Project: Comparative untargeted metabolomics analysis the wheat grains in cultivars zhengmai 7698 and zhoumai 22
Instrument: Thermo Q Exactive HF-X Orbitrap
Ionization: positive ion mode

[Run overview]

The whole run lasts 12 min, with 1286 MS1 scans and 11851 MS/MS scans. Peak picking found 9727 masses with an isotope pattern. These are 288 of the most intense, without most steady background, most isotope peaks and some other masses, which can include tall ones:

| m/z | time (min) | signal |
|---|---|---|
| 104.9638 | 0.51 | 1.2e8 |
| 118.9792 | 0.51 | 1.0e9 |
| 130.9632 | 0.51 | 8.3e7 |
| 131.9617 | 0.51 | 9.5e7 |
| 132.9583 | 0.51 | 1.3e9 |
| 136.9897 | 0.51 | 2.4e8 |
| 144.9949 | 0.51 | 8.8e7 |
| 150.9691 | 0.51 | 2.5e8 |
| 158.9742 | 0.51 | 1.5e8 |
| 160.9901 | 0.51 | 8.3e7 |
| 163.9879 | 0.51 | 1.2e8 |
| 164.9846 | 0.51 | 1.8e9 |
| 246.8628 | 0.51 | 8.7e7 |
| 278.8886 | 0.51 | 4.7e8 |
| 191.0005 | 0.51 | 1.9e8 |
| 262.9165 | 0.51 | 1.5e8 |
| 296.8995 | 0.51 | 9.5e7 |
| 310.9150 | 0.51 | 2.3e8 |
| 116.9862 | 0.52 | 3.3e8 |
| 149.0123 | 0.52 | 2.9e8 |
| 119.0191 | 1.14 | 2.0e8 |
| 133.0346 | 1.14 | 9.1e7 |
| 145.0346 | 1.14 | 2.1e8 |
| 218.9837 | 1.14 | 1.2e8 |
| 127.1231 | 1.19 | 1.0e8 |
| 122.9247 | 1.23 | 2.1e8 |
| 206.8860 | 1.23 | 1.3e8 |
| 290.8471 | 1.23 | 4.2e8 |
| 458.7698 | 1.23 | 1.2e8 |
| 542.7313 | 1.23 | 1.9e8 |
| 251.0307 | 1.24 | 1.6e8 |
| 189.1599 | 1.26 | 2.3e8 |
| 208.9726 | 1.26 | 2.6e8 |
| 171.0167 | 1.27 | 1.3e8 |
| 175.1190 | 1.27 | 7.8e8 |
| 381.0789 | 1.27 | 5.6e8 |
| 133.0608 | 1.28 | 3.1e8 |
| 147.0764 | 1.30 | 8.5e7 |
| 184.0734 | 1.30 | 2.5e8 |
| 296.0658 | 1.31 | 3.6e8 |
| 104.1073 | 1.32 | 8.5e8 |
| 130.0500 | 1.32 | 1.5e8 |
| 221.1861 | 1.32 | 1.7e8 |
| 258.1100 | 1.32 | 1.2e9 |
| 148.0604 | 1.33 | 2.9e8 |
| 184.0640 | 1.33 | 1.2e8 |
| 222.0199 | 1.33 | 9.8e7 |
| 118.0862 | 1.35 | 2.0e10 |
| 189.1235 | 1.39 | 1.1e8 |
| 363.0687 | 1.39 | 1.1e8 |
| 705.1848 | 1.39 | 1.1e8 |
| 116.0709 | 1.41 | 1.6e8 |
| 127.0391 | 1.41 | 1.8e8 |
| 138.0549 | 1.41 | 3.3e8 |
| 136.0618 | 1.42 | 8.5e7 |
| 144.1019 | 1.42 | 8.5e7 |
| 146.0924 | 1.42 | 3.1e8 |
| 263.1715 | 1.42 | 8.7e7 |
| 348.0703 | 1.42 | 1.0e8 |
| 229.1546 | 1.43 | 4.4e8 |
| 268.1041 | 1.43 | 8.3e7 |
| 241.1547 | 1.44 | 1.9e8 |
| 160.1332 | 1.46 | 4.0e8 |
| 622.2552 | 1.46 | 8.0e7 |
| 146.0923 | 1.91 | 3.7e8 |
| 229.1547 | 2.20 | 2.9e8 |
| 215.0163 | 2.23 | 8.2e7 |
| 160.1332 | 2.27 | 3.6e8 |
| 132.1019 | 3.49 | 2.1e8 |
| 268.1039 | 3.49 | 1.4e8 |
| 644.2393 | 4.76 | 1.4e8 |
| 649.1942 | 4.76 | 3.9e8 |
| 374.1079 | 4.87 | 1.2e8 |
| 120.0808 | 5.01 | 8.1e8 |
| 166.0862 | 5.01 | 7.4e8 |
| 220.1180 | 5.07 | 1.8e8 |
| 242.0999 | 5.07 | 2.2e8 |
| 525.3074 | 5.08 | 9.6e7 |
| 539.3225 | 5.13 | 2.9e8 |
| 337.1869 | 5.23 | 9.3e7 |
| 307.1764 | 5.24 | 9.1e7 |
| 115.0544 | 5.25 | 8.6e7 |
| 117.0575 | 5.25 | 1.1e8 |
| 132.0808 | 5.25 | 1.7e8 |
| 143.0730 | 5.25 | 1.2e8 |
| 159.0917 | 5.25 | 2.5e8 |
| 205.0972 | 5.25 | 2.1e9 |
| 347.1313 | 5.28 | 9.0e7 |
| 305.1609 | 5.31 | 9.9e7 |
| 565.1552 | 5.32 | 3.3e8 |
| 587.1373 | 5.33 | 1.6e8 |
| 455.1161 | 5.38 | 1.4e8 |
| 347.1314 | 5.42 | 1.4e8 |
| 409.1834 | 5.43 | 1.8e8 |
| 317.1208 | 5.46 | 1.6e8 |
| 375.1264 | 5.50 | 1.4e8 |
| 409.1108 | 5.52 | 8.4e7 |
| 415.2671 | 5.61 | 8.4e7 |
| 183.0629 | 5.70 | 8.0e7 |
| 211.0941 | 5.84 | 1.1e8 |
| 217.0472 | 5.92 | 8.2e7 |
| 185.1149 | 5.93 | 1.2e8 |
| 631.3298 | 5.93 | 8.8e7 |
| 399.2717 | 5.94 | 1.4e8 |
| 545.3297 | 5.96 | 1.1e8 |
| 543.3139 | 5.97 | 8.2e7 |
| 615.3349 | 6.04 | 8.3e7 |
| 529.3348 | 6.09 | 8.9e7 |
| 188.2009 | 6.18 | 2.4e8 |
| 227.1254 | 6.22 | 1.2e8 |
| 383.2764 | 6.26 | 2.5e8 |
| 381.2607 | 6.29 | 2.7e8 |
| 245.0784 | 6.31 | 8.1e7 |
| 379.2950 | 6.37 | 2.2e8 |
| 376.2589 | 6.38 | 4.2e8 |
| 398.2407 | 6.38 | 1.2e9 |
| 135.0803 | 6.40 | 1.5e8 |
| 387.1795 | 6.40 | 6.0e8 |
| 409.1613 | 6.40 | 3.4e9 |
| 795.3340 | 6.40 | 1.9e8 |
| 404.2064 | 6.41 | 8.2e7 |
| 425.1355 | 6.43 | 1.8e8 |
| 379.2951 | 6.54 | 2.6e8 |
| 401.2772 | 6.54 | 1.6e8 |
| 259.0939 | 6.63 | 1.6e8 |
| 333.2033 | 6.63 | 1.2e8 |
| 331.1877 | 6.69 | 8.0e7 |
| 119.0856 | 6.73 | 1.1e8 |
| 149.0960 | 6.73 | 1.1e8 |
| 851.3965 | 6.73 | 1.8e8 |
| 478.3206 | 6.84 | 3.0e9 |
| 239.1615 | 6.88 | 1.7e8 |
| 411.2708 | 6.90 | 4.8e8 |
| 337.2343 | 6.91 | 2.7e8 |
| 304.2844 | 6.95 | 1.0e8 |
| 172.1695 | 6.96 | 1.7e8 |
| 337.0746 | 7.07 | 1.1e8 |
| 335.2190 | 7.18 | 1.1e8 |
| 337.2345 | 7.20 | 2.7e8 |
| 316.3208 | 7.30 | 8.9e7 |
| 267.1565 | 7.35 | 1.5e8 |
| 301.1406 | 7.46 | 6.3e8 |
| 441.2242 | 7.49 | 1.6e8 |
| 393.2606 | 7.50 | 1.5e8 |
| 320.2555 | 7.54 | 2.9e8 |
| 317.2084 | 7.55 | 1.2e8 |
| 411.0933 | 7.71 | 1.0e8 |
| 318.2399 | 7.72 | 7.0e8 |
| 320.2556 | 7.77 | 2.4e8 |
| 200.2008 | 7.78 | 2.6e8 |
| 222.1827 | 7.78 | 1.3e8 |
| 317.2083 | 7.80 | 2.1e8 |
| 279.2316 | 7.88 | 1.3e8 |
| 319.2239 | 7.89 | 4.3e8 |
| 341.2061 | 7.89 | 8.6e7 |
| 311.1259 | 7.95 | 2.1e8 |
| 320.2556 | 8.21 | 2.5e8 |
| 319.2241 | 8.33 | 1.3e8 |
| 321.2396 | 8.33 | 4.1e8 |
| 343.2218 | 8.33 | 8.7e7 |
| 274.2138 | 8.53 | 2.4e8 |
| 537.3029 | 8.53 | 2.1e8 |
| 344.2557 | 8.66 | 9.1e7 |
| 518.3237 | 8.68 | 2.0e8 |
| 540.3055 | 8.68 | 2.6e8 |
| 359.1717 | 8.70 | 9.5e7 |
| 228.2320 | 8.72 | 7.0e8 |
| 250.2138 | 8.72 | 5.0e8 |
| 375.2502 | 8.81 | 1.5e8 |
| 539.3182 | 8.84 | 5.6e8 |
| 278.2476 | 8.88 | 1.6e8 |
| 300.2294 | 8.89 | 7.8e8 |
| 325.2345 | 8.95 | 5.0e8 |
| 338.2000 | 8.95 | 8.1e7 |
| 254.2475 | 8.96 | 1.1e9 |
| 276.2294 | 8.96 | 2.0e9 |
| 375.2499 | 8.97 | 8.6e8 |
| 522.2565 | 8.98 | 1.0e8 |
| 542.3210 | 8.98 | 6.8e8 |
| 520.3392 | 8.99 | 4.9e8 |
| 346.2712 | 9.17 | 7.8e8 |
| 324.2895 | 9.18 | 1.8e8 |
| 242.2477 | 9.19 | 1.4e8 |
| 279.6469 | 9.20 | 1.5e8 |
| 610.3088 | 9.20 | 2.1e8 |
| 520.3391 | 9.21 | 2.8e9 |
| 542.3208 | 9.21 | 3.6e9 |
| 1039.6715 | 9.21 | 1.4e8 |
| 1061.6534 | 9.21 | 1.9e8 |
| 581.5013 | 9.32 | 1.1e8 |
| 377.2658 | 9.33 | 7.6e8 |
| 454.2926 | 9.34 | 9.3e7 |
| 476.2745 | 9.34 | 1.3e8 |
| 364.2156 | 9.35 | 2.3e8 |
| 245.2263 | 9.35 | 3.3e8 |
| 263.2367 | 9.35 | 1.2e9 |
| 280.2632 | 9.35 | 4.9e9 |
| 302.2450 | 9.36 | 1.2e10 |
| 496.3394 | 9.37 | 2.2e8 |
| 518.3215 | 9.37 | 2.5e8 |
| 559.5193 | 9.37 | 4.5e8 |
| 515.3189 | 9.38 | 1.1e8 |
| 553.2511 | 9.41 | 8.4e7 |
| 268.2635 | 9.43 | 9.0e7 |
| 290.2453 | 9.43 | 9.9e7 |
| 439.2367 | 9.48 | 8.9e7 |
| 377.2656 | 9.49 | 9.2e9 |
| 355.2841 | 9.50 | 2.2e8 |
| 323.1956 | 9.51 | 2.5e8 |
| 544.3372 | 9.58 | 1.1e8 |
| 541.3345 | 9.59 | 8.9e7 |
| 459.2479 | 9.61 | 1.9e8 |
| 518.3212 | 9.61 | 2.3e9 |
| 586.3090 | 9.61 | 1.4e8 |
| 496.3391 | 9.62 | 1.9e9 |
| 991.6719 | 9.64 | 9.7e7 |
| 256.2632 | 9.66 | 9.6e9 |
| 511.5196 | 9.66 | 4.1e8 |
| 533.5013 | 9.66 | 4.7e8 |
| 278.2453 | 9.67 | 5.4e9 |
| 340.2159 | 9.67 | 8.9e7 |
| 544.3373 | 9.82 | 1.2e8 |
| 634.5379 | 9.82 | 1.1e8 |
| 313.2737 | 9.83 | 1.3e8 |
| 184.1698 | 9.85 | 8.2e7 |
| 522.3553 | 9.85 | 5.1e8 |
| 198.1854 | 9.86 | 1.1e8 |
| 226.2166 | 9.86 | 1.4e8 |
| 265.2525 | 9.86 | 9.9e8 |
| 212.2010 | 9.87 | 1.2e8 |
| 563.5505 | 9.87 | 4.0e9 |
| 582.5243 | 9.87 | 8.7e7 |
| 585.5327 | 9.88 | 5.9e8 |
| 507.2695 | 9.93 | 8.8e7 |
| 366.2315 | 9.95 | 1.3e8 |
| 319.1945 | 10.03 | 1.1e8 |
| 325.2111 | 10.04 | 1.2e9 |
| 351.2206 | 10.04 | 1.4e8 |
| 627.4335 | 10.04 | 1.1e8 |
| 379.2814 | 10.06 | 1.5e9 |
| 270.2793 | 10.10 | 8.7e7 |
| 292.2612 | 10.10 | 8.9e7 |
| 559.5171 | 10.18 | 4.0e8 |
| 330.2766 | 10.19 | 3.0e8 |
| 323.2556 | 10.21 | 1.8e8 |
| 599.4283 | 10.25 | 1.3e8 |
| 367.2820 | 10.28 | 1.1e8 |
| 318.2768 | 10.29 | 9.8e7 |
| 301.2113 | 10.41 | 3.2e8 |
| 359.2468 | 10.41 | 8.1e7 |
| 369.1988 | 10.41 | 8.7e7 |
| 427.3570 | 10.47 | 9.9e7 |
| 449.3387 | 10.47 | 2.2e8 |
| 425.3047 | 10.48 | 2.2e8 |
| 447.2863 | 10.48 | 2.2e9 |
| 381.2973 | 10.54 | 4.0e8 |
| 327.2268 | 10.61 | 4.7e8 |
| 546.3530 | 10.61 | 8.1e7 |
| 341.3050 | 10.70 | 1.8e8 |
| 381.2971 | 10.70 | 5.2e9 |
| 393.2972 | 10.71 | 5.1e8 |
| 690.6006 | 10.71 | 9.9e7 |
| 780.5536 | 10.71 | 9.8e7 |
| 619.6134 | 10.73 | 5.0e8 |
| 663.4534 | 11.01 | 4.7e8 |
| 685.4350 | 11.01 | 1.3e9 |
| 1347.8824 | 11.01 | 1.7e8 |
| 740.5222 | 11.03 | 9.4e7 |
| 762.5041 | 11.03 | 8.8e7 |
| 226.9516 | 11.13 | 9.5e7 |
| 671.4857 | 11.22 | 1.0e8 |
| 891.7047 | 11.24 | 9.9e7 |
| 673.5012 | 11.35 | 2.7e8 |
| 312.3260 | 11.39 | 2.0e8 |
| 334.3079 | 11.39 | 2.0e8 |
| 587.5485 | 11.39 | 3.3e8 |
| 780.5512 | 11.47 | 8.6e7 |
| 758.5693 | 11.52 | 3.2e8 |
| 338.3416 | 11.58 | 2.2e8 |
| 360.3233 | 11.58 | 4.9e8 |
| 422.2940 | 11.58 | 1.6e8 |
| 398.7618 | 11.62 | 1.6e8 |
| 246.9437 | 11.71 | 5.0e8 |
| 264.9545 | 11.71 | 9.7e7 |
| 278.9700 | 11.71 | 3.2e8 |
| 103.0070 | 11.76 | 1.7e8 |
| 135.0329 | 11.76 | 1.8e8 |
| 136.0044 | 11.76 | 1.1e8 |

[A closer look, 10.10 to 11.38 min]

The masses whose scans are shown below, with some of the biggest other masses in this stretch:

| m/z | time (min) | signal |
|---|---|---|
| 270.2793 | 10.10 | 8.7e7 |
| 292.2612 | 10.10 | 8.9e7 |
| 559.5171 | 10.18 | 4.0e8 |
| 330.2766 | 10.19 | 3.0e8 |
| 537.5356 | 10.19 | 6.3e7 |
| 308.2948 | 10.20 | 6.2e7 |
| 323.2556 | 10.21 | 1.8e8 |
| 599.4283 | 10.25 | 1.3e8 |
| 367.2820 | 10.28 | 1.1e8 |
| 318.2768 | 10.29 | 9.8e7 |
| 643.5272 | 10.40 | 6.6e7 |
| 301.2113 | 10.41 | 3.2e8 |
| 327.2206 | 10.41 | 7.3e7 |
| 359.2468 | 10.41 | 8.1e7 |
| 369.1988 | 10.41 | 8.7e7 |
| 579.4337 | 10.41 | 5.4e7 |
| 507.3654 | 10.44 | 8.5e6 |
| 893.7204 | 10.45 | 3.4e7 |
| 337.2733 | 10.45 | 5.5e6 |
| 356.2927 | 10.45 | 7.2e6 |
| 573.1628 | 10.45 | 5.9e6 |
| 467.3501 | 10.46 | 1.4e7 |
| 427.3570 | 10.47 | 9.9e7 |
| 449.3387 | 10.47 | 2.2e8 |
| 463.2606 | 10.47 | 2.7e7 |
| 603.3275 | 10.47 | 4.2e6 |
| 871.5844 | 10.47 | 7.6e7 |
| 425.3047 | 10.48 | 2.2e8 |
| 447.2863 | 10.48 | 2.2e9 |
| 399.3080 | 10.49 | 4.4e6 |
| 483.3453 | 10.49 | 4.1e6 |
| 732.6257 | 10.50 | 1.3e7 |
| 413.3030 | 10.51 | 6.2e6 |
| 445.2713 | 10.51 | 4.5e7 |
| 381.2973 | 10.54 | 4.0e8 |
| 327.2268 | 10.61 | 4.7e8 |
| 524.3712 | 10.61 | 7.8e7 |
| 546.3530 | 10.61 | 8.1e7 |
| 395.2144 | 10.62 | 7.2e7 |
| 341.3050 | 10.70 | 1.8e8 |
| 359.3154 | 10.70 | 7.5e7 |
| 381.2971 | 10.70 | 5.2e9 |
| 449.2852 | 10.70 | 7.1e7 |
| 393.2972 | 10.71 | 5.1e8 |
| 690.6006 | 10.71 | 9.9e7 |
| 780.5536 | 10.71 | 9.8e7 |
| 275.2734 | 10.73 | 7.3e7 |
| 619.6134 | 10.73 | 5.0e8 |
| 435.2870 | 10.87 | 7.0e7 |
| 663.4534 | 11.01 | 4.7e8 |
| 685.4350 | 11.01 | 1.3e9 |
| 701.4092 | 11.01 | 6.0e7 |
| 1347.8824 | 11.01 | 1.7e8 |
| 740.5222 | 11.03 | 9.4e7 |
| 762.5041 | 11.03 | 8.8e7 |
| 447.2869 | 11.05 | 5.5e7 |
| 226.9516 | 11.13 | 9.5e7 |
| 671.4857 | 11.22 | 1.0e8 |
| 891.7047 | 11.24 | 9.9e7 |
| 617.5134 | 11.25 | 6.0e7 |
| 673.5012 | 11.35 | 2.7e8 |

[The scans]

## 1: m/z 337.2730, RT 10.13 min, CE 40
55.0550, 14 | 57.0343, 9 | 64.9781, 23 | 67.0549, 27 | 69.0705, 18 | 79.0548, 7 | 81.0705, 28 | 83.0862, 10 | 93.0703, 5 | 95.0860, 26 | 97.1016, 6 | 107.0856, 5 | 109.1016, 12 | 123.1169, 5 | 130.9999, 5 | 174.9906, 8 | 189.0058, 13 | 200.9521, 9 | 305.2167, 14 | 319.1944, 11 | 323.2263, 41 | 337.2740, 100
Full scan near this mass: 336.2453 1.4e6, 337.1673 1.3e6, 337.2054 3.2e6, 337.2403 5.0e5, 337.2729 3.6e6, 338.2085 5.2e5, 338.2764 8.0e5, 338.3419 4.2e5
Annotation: Composition C21H37O3+; not identified further. The spectrum may be mixed.
Assigned peaks: m/z 55.0550 C4H7+; m/z 57.0343 C3H5O+; m/z 67.0549 C5H7+; m/z 69.0705 C5H9+; m/z 79.0548 C6H7+; m/z 81.0705 C6H9+; m/z 83.0862 C6H11+; m/z 93.0703 C7H9+; m/z 95.0860 C7H11+; m/z 97.1016 C7H13+; m/z 107.0856 C8H11+; m/z 109.1016 C8H13+; m/z 123.1169 C9H15+; m/z 337.2740 precursor

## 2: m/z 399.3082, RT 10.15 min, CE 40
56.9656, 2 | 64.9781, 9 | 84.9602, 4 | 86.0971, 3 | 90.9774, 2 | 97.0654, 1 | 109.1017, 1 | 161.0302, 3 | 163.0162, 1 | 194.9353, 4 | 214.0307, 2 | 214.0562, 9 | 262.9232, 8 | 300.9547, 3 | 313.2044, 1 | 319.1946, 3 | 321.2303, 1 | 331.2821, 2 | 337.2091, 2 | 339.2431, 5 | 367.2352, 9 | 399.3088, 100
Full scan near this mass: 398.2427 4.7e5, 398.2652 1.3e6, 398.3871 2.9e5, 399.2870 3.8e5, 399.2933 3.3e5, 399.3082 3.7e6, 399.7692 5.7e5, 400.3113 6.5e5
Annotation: By mass alone: 109.1017 C8H13+, 97.0654 C6H9O+, 86.0971 C5H12N+. No confident formula. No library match.

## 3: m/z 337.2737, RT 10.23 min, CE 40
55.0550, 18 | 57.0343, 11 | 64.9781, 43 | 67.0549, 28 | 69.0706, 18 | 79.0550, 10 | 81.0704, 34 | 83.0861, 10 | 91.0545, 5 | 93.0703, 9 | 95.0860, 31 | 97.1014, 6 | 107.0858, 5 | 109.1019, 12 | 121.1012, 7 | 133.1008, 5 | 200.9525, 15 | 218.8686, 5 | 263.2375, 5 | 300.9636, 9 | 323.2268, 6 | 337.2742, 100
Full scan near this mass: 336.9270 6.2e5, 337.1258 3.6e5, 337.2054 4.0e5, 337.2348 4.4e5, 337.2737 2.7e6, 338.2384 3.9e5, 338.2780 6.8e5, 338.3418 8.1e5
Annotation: Composition C21H37O3+; not identified further.
Assigned peaks: m/z 55.0550 C4H7+; m/z 57.0343 C3H5O+; m/z 67.0549 C5H7+; m/z 69.0706 C5H9+; m/z 79.0550 C6H7+; m/z 81.0704 C6H9+; m/z 83.0861 C6H11+; m/z 91.0545 C7H7+; m/z 93.0703 C7H9+; m/z 95.0860 C7H11+; m/z 97.1014 C7H13+; m/z 107.0858 C8H11+; m/z 109.1019 C8H13+; m/z 121.1012 C9H13+; m/z 133.1008 C10H13+; m/z 263.2375 C18H31O+ (C3H6O2 lost); m/z 337.2742 precursor

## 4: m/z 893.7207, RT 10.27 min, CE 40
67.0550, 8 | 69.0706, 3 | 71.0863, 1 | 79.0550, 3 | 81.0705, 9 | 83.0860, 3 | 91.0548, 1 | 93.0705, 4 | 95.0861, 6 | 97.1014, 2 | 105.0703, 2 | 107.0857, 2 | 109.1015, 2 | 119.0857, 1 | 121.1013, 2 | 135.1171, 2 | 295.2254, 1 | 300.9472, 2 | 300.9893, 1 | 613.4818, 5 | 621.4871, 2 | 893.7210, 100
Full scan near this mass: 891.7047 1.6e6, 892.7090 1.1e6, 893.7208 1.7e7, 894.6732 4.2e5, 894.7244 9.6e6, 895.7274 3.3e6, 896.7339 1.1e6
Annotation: Best ion formula, uncertain: C55H98NaO7+.
Assigned peaks: m/z 67.0550 C5H7+; m/z 69.0706 C5H9+; m/z 71.0863 C5H11+; m/z 79.0550 C6H7+; m/z 81.0705 C6H9+; m/z 83.0860 C6H11+; m/z 91.0548 C7H7+; m/z 93.0705 C7H9+; m/z 95.0861 C7H11+; m/z 97.1014 C7H13+; m/z 105.0703 C8H9+; m/z 107.0857 C8H11+; m/z 109.1015 C8H13+; m/z 119.0857 C9H11+; m/z 121.1013 C9H13+; m/z 135.1171 C10H15+; m/z 295.2254 C16H32NaO3+; m/z 613.4818 C37H66NaO5+; m/z 621.4871 C39H66NaO4+; m/z 893.7210 precursor

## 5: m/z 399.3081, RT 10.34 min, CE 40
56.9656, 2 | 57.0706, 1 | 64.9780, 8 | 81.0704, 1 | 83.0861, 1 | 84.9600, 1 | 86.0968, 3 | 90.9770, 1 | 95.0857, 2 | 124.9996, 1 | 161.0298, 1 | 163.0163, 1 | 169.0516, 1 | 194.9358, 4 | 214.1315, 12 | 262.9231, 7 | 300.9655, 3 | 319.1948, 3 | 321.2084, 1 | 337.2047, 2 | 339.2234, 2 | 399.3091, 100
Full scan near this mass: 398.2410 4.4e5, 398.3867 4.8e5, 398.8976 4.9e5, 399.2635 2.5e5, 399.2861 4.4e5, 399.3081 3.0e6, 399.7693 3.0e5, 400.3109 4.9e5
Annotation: By mass alone: 169.0516 C9H5N4+, 95.0857 C7H11+, 86.0968 C5H12N+, 83.0861 C6H11+, 81.0704 C6H9+, 57.0706 C4H9+. No confident formula. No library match.

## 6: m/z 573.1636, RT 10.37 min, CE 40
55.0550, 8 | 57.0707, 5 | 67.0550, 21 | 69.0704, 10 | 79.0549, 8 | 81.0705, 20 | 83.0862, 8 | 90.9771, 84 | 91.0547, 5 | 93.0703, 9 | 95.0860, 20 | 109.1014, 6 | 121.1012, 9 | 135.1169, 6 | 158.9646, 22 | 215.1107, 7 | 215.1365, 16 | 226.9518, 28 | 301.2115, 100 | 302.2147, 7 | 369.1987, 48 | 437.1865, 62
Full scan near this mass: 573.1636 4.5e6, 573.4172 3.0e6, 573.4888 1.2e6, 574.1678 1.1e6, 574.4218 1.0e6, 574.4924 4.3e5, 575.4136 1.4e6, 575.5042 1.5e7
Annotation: By mass alone: 135.1169 C10H15+, 121.1012 C9H13+, 109.1014 C8H13+, 95.0860 C7H11+, 93.0703 C7H9+, 91.0547 C7H7+, 83.0862 C6H11+, 81.0705 C6H9+, 79.0549 C6H7+, 69.0704 C5H9+, 67.0550 C5H7+, 55.0550 C4H7+. No confident formula. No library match.

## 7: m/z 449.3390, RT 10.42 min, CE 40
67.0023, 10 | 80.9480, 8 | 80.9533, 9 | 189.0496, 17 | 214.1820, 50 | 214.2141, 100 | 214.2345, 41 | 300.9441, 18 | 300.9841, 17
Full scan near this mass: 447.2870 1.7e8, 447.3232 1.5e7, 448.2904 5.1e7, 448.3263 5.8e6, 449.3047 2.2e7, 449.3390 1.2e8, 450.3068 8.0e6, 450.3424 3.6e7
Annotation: Composition C29H46NaO2+; not identified further. This ion alone may not settle the call.

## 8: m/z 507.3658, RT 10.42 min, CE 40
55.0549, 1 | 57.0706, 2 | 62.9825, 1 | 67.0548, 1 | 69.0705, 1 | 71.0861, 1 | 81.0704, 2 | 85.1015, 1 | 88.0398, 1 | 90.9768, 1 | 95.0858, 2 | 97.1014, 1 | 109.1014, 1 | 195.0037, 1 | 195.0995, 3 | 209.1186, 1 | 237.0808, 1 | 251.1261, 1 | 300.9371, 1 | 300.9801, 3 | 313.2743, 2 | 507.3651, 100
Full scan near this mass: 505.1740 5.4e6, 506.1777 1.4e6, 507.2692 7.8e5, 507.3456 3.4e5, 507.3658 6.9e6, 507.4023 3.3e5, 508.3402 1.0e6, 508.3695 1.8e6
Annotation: Best ion formula, uncertain: C28H52NaO6+.
Assigned peaks: m/z 55.0549 C4H7+; m/z 57.0706 C4H9+; m/z 67.0548 C5H7+; m/z 69.0705 C5H9+; m/z 71.0861 C5H11+; m/z 81.0704 C6H9+; m/z 85.1015 C6H13+; m/z 95.0858 C7H11+; m/z 97.1014 C7H13+; m/z 109.1014 C8H13+; m/z 195.0995 C9H16NaO3+; m/z 209.1186 C12H17O3+; m/z 251.1261 C12H20NaO4+; m/z 313.2743 C19H37O3+; m/z 507.3651 precursor

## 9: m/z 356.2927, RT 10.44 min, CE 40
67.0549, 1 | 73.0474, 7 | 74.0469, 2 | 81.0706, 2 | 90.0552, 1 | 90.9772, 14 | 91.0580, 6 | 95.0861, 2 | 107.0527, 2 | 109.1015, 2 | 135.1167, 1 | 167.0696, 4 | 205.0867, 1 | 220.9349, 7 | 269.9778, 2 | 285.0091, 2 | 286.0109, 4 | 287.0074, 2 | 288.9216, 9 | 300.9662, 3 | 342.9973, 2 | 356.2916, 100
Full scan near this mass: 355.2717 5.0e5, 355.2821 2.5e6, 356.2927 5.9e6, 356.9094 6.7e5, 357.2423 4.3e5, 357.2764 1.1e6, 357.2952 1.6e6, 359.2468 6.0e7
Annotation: Composition C22H39NNaO+; not identified further. This ion alone may not settle the call.

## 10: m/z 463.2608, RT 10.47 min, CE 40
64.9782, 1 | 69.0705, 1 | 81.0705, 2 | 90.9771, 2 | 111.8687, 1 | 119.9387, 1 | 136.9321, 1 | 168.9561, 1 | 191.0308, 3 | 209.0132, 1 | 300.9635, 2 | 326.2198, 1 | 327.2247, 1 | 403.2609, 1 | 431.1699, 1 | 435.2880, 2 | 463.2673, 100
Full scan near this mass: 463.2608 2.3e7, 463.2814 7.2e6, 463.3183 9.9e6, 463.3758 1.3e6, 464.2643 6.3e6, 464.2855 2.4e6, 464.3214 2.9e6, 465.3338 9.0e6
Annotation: By mass alone: 81.0705 C6H9+, 69.0705 C5H9+. No confident formula. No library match.

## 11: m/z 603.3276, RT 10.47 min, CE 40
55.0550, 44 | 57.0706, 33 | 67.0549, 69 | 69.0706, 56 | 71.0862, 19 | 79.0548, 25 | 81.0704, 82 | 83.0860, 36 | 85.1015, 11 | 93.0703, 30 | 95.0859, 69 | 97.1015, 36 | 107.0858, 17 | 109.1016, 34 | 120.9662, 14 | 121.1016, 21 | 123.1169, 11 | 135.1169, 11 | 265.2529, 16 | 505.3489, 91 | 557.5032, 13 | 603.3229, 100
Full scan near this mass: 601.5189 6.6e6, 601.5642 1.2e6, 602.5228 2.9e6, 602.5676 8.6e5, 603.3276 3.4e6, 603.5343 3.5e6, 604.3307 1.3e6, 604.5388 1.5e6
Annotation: By mass alone: 135.1169 C10H15+, 123.1169 C9H15+, 121.1016 C9H13+, 109.1016 C8H13+, 107.0858 C8H11+, 97.1015 C7H13+, 95.0859 C7H11+, 93.0703 C7H9+, 85.1015 C6H13+, 83.0860 C6H11+, 81.0704 C6H9+, 79.0548 C6H7+, 71.0862 C5H11+, 69.0706 C5H9+, 67.0549 C5H7+, 57.0706 C4H9+, 55.0550 C4H7+. No confident formula. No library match. The spectrum may be mixed.

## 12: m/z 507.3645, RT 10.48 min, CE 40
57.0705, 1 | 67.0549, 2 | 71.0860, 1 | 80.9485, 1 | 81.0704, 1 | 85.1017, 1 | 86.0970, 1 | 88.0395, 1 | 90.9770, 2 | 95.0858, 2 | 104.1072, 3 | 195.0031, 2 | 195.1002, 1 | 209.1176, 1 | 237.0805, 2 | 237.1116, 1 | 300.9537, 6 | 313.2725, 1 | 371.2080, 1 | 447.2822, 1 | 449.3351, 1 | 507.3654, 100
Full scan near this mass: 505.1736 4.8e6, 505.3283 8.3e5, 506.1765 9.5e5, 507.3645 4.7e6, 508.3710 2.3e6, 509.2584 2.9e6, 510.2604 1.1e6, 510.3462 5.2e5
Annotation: By mass alone: 104.1072 C5H14NO+, 95.0858 C7H11+, 88.0395 C3H6NO2+, 86.0970 C5H12N+, 85.1017 C6H13+, 81.0704 C6H9+, 71.0860 C5H11+, 67.0549 C5H7+, 57.0705 C4H9+. No confident formula. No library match.

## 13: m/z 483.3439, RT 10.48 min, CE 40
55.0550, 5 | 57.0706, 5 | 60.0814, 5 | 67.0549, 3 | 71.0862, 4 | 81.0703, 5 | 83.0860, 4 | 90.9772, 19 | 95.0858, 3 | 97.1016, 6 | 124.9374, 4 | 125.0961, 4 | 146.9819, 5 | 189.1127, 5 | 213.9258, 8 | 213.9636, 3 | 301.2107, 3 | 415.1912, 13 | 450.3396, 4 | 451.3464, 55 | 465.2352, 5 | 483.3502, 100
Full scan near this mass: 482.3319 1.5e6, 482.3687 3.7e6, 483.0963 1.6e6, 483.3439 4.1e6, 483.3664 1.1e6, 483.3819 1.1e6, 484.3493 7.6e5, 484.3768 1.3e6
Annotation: By mass alone: 125.0961 C8H13O+, 97.1016 C7H13+, 95.0858 C7H11+, 83.0860 C6H11+, 81.0703 C6H9+, 71.0862 C5H11+, 67.0549 C5H7+, 60.0814 C3H10N+, 57.0706 C4H9+, 55.0550 C4H7+. No confident formula. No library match. The spectrum may be mixed.

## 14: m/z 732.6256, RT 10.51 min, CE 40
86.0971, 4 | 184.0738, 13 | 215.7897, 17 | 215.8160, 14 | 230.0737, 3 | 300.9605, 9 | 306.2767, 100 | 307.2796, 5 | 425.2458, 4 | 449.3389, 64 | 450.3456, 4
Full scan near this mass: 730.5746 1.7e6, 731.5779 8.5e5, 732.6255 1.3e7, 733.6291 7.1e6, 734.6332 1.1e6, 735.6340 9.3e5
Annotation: Candidate ion formulas, none certain: C44H82N3O5+, score 0.35. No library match.

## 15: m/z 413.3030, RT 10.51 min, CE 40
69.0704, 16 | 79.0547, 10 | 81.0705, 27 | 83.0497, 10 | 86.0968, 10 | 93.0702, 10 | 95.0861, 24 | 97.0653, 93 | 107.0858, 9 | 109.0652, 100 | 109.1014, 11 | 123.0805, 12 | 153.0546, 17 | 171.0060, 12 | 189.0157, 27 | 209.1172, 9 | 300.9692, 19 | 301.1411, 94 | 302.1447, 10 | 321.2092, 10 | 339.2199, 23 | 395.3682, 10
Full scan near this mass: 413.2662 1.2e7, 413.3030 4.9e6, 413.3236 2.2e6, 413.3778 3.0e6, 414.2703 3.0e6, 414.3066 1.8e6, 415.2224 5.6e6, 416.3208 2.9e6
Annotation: By mass alone: 123.0805 C8H11O+, 109.1014 C8H13+, 109.0652 C7H9O+, 107.0858 C8H11+, 97.0653 C6H9O+, 95.0861 C7H11+, 93.0702 C7H9+, 86.0968 C5H12N+, 83.0497 C5H7O+, 81.0705 C6H9+, 79.0547 C6H7+, 69.0704 C5H9+. No confident formula. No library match. The spectrum may be mixed.

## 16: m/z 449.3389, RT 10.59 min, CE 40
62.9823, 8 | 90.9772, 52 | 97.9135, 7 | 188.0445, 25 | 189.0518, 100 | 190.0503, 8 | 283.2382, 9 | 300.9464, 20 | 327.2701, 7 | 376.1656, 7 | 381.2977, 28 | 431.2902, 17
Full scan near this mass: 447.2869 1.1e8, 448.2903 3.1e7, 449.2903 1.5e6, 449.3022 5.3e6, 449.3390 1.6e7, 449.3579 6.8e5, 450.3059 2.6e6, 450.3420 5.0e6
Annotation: Composition C29H46NaO2+; not identified further. This ion alone may not settle the call.

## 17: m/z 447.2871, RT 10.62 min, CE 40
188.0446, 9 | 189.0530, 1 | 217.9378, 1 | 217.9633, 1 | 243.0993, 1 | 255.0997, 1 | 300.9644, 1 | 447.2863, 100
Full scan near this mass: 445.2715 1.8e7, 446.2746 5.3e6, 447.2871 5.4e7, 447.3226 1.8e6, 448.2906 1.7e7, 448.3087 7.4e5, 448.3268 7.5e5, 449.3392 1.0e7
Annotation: C28H40NaO3+; most likely C28H40O3 as [M+Na]+. No structure assigned. Likely class: Prenol lipids.
Assigned peaks: m/z 188.0446 C9H9NaO3+•; m/z 189.0530 C9H10NaO3+; m/z 243.0993 C13H16NaO3+; m/z 255.0997 C14H16NaO3+; m/z 447.2863 precursor
Structure candidates for C28H40O3 [M+Na]+, most likely first: 26% COC1=CC(=O)C(C)=C(CC=C(C)CCC=C(C)CCC=C(C)CCC=C(C)C)C1=O; 74% other

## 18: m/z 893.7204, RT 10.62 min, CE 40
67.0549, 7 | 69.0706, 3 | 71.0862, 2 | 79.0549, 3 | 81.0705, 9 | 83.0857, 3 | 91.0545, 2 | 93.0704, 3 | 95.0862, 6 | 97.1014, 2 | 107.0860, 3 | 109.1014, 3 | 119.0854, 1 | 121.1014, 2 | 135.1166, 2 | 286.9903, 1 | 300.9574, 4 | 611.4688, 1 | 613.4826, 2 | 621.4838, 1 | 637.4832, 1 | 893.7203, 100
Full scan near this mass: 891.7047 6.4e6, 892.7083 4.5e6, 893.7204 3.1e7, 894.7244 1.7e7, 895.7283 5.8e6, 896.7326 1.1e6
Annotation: Best ion formula, uncertain: C55H98NaO7+.
Assigned peaks: m/z 67.0549 C5H7+; m/z 69.0706 C5H9+; m/z 71.0862 C5H11+; m/z 79.0549 C6H7+; m/z 81.0705 C6H9+; m/z 83.0857 C6H11+; m/z 91.0545 C7H7+; m/z 93.0704 C7H9+; m/z 95.0862 C7H11+; m/z 97.1014 C7H13+; m/z 107.0860 C8H11+; m/z 109.1014 C8H13+; m/z 119.0854 C9H11+; m/z 121.1014 C9H13+; m/z 135.1166 C10H15+; m/z 637.4832 C39H66NaO5+; m/z 893.7203 precursor

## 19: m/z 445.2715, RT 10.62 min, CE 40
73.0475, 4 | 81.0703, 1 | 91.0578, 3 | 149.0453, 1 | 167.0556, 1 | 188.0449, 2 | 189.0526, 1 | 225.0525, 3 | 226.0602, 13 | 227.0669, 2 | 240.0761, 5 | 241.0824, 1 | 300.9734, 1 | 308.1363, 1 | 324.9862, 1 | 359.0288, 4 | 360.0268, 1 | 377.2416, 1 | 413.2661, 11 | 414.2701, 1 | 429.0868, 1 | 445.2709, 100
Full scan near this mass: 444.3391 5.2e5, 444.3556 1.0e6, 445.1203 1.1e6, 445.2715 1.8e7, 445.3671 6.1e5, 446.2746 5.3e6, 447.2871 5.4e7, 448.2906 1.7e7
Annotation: C28H38NaO3+; most likely C28H38O3 as [M+Na]+. No structure assigned.

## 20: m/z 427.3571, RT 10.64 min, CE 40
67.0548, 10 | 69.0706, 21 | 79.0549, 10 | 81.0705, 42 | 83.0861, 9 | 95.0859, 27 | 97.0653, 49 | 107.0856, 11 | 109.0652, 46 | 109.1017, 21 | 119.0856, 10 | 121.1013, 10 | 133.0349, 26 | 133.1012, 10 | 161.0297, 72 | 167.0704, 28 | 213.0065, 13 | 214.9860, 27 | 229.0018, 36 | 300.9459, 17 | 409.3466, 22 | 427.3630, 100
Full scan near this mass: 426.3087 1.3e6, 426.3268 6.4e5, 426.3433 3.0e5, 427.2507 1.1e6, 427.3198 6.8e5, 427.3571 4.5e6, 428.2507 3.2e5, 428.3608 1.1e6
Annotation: Neutral losses: H2O to 409.3466. By mass alone: 133.1012 C10H13+, 121.1013 C9H13+, 119.0856 C9H11+, 109.1017 C8H13+, 109.0652 C7H9O+, 107.0856 C8H11+, 97.0653 C6H9O+, 95.0859 C7H11+, 83.0861 C6H11+, 81.0705 C6H9+, 79.0549 C6H7+, 69.0706 C5H9+, 67.0548 C5H7+. No confident formula. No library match.

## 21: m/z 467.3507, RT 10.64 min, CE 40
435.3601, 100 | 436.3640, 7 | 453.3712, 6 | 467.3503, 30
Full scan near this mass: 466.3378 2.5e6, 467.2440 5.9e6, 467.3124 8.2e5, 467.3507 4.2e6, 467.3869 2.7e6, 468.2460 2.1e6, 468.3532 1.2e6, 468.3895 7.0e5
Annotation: Candidate ion formulas, none certain: C24H52O6P+, score 0.25. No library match. The spectrum may be mixed.

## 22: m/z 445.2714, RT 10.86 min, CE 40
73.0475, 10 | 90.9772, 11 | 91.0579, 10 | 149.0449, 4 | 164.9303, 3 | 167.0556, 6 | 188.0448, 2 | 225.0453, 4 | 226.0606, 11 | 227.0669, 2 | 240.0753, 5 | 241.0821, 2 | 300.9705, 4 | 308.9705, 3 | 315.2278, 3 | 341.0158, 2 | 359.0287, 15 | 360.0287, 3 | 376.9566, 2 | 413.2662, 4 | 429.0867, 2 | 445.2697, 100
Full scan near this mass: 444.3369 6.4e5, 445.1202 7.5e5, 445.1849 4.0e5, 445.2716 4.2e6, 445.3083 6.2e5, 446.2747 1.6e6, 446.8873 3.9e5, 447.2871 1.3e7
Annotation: Reads as siloxane background ion.

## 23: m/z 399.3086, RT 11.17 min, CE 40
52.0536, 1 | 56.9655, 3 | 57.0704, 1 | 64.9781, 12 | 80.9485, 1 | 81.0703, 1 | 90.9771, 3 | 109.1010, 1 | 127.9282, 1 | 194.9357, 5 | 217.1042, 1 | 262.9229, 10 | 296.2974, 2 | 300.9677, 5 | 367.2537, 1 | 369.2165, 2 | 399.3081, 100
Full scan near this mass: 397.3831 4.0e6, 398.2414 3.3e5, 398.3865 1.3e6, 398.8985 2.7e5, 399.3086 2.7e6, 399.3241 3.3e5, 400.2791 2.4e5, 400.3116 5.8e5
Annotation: By mass alone: 109.1010 C8H13+, 81.0703 C6H9+, 57.0704 C4H9+. No confident formula. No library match.

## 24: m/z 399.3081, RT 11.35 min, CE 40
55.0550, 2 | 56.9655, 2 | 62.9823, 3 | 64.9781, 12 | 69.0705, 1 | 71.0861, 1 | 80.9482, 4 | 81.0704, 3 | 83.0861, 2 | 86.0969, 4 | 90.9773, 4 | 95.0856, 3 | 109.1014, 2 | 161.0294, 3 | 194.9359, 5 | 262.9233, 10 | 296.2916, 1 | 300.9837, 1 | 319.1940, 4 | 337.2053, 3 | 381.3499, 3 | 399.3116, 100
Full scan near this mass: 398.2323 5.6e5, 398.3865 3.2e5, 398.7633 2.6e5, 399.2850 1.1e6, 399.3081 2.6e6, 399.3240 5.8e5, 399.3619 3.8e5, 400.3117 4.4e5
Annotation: By mass alone: 109.1014 C8H13+, 95.0856 C7H11+, 86.0969 C5H12N+, 83.0861 C6H11+, 81.0704 C6H9+, 71.0861 C5H11+, 69.0705 C5H9+, 55.0550 C4H7+. No confident formula. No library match.

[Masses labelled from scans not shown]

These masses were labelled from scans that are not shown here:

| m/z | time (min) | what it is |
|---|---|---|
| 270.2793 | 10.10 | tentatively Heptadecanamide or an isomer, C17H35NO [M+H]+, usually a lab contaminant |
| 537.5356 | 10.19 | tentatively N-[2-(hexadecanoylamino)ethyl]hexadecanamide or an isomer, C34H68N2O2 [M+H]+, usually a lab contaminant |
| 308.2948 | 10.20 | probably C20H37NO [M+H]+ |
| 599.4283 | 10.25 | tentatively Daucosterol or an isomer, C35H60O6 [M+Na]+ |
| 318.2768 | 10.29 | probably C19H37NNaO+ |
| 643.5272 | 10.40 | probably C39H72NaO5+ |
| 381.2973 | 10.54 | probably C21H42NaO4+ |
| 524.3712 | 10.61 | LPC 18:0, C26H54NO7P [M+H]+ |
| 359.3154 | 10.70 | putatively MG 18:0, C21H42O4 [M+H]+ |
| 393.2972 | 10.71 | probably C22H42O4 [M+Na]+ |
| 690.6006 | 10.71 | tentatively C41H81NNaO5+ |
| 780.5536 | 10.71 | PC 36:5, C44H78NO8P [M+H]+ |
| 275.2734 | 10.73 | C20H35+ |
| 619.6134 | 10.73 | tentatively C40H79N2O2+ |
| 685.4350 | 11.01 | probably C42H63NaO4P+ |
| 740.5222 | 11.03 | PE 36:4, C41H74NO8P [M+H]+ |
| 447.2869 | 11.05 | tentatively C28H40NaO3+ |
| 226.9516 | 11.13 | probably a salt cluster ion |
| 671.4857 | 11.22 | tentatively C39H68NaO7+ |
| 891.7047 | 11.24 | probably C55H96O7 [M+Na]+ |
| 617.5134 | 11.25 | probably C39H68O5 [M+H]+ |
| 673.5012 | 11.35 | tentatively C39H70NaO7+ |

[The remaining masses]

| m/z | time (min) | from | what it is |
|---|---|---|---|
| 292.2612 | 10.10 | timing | probably [M+Na]+ of the molecule that gives 270.2793 (tentatively Heptadecanamide or an isomer), usually a lab contaminant |
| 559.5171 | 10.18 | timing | probably [M+Na]+ of the molecule that gives 537.5356 (tentatively N-[2-(hexadecanoylamino)ethyl]hexadecanamide or an isomer), usually a lab contaminant |
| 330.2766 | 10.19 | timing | probably [M+Na]+ of the molecule that gives 308.2948 (C20H37NO) |
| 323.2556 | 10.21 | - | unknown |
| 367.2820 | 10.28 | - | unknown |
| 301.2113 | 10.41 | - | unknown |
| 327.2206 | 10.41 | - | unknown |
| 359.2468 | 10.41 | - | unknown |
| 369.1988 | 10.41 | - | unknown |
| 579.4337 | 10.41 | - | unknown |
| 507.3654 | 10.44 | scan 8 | tentatively C28H52NaO6+ |
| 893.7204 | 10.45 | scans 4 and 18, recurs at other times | tentatively C55H98NaO7+ (perhaps background, or a peak's tail) |
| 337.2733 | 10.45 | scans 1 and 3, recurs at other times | C21H37O3+ (the spectrum may be mixed) (perhaps background, or a peak's tail) |
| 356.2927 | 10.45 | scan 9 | probably C22H39NNaO+ |
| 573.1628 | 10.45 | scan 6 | unknown |
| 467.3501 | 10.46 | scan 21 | unknown |
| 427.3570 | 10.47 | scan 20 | unknown |
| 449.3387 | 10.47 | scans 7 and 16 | probably C29H46NaO2+ |
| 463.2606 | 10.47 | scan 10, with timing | probably [M+K]+ of the molecule that gives 447.2863 (C28H40O3) |
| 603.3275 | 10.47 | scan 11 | unknown |
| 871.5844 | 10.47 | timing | probably [2M+Na]+ of the molecule that gives 447.2863 (C28H40O3) |
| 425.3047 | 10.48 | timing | probably [M+H]+ of the molecule that gives 447.2863 (C28H40O3) |
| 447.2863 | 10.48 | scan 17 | probably C28H40O3 [M+Na]+ |
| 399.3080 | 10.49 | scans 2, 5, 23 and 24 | unknown |
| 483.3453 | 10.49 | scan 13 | unknown |
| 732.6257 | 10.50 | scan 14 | unknown |
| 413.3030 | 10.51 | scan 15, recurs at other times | unknown (perhaps background, or a peak's tail) |
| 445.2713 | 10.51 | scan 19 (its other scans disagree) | probably C28H38O3 [M+Na]+ |
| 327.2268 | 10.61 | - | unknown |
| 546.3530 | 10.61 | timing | probably [M+Na]+ of the molecule that gives 524.3712 (LPC 18:0) |
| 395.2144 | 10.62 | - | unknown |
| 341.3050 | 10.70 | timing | probably [M+H-H2O]+ of the molecule that gives 359.3154 (putatively MG 18:0) |
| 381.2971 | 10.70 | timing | probably [M+Na]+ of the molecule that gives 359.3154 (putatively MG 18:0) |
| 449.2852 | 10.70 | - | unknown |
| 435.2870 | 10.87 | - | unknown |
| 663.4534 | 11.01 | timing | probably [M+H]+ of the molecule that gives 685.4350 (C42H63O4P) |
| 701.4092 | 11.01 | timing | probably [M+K]+ of the molecule that gives 685.4350 (C42H63O4P) |
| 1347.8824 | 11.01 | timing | probably [2M+Na]+ of the molecule that gives 685.4350 (C42H63O4P) |
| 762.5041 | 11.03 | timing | probably [M+Na]+ of the molecule that gives 740.5222 (PE 36:4) |

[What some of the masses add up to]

- At 10.10 min, 2 masses probably come from one molecule, tentatively Heptadecanamide or an isomer (C17H35NO), usually a lab contaminant: 270.2793 [M+H]+ and 292.2612 [M+Na]+.
- At 10.19 min, 2 masses probably come from one molecule, tentatively N-[2-(hexadecanoylamino)ethyl]hexadecanamide or an isomer (C34H68N2O2), usually a lab contaminant: 537.5356 [M+H]+ and 559.5171 [M+Na]+.
- At 10.20 min, 2 masses probably come from one molecule, C20H37NO: 308.2948 [M+H]+ and 330.2766 [M+Na]+.
- At 10.48 min, 4 masses probably come from one molecule, C28H40O3: 447.2863 [M+Na]+, 425.3047 [M+H]+, 463.2606 [M+K]+ and 871.5844 [2M+Na]+.
- At 10.61 min, 2 masses probably come from one molecule, LPC 18:0 (C26H54NO7P): 524.3712 [M+H]+ and 546.3530 [M+Na]+.
- At 10.70 min, 3 masses probably come from one molecule, putatively MG 18:0 (C21H42O4): 359.3154 [M+H]+, 381.2971 [M+Na]+ and 341.3050 [M+H-H2O]+.
- At 11.01 min, 4 masses probably come from one molecule, C42H63O4P: 685.4350 [M+Na]+, 663.4534 [M+H]+, 701.4092 [M+K]+ and 1347.8824 [2M+Na]+.
- At 11.03 min, 2 masses probably come from one molecule, PE 36:4 (C41H74NO8P): 740.5222 [M+H]+ and 762.5041 [M+Na]+.